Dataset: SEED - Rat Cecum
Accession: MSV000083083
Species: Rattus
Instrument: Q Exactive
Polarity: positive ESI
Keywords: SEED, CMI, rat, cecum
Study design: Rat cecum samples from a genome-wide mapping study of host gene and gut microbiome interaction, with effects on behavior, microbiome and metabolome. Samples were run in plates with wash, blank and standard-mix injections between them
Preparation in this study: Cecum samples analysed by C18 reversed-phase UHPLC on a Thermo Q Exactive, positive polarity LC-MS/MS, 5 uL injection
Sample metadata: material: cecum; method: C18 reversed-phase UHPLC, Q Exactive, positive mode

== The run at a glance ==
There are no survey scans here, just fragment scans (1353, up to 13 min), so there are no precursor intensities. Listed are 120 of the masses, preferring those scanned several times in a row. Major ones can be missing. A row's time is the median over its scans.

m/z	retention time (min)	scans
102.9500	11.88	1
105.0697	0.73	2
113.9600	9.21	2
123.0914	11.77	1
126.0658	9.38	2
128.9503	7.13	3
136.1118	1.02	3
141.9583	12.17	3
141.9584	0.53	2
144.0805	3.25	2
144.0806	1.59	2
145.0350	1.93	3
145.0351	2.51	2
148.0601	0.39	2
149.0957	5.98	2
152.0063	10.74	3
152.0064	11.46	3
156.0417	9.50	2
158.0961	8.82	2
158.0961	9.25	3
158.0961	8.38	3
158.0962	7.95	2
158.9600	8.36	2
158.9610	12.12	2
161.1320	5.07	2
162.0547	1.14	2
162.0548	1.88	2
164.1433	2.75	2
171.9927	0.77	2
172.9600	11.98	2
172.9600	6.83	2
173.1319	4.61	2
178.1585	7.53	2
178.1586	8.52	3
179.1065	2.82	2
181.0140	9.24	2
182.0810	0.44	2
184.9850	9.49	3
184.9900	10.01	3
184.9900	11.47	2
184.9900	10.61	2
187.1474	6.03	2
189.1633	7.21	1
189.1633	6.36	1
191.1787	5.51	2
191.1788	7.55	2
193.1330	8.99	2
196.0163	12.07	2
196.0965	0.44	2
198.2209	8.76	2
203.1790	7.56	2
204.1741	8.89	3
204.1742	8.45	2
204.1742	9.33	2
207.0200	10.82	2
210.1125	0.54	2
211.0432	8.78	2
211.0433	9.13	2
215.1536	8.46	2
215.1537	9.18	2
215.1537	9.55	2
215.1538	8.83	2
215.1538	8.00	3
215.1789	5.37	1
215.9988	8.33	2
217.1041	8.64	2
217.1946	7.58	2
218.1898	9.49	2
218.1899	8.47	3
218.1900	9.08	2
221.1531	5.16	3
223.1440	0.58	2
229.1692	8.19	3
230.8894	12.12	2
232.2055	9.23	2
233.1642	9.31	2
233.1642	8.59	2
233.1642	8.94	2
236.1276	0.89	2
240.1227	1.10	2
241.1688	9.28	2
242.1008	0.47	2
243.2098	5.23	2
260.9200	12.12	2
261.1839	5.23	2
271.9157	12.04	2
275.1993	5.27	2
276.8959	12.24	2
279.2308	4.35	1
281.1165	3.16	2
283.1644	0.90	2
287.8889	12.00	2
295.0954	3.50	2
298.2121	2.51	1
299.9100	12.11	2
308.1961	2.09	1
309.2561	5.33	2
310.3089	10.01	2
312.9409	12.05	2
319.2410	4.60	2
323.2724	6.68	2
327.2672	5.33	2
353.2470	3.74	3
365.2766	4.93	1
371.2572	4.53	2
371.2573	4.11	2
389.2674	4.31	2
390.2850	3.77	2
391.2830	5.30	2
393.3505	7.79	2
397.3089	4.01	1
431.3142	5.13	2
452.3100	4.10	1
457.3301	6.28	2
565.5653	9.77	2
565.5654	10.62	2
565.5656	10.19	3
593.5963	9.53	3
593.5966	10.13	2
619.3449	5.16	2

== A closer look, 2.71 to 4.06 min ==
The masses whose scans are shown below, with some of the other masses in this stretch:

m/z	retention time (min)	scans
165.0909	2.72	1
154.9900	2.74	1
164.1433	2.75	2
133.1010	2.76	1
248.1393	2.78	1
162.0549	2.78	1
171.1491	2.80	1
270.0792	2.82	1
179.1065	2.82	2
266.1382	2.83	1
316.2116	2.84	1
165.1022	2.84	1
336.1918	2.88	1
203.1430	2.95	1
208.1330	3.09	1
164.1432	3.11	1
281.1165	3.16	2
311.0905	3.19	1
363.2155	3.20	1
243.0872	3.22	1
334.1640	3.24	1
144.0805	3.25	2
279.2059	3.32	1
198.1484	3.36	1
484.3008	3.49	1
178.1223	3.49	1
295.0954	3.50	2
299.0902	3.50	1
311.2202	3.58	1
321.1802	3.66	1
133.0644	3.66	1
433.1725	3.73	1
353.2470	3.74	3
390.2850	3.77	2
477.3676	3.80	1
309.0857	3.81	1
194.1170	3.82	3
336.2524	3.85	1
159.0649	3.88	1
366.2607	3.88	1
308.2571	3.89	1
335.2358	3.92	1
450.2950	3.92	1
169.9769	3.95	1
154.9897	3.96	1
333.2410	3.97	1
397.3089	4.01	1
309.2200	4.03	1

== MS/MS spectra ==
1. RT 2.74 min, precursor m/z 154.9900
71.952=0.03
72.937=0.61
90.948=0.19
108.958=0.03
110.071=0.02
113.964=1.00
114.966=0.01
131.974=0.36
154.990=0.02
Reads as inorganic or metal-containing ion.

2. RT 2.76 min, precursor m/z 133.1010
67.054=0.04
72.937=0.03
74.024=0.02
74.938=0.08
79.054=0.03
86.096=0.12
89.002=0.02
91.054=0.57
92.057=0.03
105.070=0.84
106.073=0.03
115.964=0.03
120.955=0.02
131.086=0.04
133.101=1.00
Losses from the precursor: C2H4 to 105.070, C3H6 to 91.054. Low-mass fragments fit 105.070 C8H9+, 91.054 C7H7+.

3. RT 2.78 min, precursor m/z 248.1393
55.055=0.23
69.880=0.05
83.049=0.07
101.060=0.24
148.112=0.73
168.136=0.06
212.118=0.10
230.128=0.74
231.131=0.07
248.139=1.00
Ion formula probably C13H18N3O2+. A better scan would help confirm this.

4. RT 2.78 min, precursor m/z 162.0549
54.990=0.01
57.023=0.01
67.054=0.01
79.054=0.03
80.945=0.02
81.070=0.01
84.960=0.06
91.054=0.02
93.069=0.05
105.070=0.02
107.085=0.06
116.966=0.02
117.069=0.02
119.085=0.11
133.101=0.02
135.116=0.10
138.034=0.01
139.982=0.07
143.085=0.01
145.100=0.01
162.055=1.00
Ion formula probably C9H8NO2+. A better scan would help confirm this.

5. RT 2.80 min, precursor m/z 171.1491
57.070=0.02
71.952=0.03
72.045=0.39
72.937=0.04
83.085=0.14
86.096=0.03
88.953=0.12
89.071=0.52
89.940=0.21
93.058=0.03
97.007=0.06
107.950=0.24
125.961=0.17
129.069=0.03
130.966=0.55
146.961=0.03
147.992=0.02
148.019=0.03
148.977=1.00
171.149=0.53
Ion formula probably C9H19N2O+. Some main peaks are unassigned, so the spectrum may be mixed.

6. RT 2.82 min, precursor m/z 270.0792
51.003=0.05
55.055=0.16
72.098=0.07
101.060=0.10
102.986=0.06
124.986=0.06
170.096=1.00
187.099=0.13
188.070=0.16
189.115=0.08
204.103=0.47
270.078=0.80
Low-mass fragments fit 101.060 C5H9O2+, 55.055 C4H7+.

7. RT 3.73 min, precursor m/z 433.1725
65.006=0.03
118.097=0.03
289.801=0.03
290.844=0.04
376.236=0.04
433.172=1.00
Ion formula probably C23H26N2NaO5+. A better scan would help confirm this.

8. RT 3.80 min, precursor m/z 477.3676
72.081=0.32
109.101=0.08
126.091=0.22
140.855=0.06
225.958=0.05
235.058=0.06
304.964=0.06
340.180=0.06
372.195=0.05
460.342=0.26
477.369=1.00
C28H49N2O4+; most likely C28H48N2O4 as [M+H]+. No structure assigned. Class: Steroids and steroid derivatives.
Ranked candidates for C28H48N2O4 [M+H]+: 0.11 CC(CCC(=O)NCCCCN)C1CCC2C3C(=O)C(O)C4CC(O)CCC4(C)C3CCC12C (in silico); 0.05 CC(CCC(=O)NCCCCN)C1CCC2C3C(O)CC4CC(=O)CCC4(C)C3CC(O)C12C (in silico); 0.84 not listed

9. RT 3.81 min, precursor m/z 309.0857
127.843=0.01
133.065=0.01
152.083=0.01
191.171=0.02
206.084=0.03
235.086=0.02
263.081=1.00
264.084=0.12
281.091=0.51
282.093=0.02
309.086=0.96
Likely Flazin, O=C(O)c1cc2c([nH]c3ccccc32)c(-c2ccc(CO)o2)n1 (C17H12N2O4, [M+H]+).
Ranked candidates for C17H12N2O4 [M+H]+: 0.75 Flazin, O=C(O)c1cc2c([nH]c3ccccc32)c(-c2ccc(CO)o2)n1; 0.25 not listed

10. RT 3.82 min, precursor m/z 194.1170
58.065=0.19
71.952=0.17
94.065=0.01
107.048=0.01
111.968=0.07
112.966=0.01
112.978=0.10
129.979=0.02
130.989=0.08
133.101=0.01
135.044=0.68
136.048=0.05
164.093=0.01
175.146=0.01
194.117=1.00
Assigned product ions: 135.044 C8H7O2+, 58.065 C3H8N+. C11H16NO2+; most likely C11H16NO2 as [M]+. No structure assigned.
Ranked candidates for C11H16NO2 [M]+: 0.48 (4-carboxyphenyl)methyl-trimethylazanium, C[N+](C)(C)Cc1ccc(C(=O)O)cc1; 0.03 (3-carboxyphenyl)methyl-trimethylazanium, C[N+](C)(C)Cc1cccc(C(=O)O)c1; 0.49 not listed

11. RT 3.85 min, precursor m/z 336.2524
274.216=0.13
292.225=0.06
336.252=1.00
Ion formula probably C20H34NO3+. A better scan would help confirm this.

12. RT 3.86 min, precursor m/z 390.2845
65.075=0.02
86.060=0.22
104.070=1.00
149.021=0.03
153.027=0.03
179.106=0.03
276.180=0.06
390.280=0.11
Candidate ion formulas, none certain: C20H40NO6+, score 0.77. Low-mass fragments fit 104.070 C4H10NO2+, 86.060 C4H8NO+.

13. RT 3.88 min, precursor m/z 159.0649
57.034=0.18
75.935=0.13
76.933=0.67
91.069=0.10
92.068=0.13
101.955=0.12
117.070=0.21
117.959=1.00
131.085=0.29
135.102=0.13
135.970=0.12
Reads as inorganic or metal-containing ion. A better scan would help confirm this.

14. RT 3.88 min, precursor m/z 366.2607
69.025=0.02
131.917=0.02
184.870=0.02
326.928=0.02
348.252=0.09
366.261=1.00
Ion formula probably C19H37NNaO4+.

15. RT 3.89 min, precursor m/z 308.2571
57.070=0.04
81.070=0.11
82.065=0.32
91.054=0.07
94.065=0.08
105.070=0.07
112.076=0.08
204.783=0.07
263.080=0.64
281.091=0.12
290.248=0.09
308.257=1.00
Losses from the precursor: H2O to 290.248. Low-mass fragments fit 112.076 C6H10NO+, 105.070 C8H9+, 94.065 C6H8N+, 82.065 C5H8N+, 81.070 C6H9+.

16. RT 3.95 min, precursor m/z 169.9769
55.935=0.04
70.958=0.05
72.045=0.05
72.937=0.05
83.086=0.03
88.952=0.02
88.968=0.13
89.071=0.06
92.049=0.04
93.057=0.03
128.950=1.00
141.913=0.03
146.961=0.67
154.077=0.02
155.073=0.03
Reads as inorganic or metal-containing ion.

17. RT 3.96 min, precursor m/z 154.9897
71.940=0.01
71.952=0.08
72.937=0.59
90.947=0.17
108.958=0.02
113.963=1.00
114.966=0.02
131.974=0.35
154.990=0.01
Reads as inorganic or metal-containing ion.

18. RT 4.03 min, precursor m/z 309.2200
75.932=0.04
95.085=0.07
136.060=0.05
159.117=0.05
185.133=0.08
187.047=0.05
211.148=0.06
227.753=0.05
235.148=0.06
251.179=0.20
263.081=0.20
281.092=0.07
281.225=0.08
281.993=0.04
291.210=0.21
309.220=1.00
Ion formula probably C22H29O+. This ion alone may not settle the call.

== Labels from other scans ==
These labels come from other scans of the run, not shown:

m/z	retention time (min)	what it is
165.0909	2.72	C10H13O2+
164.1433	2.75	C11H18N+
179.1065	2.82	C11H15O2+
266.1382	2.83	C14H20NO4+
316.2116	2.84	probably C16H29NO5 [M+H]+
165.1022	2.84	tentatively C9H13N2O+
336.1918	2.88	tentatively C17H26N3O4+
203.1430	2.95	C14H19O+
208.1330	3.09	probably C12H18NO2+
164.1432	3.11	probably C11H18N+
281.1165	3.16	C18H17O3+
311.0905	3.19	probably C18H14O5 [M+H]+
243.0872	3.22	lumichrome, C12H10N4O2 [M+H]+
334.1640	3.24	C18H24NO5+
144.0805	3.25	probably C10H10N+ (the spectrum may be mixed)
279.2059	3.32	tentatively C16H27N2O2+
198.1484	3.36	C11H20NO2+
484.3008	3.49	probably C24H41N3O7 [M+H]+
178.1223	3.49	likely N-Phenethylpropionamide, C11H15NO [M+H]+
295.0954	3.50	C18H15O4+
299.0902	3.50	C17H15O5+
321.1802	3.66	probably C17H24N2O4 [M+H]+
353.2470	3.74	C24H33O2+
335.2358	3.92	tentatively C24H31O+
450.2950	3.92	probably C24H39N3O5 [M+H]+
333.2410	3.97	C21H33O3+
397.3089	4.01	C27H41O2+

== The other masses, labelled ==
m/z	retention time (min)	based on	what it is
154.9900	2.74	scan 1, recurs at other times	probably an inorganic or metal-containing ion (perhaps background, or a peak's tail)
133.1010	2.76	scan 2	unknown
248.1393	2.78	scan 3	tentatively C13H18N3O2+
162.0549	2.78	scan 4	tentatively C9H8NO2+
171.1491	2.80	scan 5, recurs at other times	tentatively C9H19N2O+ (the spectrum may be mixed) (perhaps background, or a peak's tail)
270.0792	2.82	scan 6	unknown
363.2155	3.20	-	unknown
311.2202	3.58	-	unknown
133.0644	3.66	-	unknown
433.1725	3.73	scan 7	tentatively C23H26N2NaO5+
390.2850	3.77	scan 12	unknown
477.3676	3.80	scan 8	probably C28H48N2O4 [M+H]+
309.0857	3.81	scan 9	likely Flazin, C17H12N2O4 [M+H]+
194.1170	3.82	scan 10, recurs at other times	probably C11H16NO2 [M]+ (perhaps background, or a peak's tail)
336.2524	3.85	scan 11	tentatively C20H34NO3+
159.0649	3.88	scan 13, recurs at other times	probably an inorganic or metal-containing ion (perhaps background, or a peak's tail)
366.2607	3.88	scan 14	tentatively C19H37NNaO4+
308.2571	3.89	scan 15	unknown
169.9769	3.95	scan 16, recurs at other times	probably an inorganic or metal-containing ion (perhaps background, or a peak's tail)
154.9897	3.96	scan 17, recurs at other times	probably an inorganic or metal-containing ion (perhaps background, or a peak's tail)
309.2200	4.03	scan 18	tentatively C22H29O+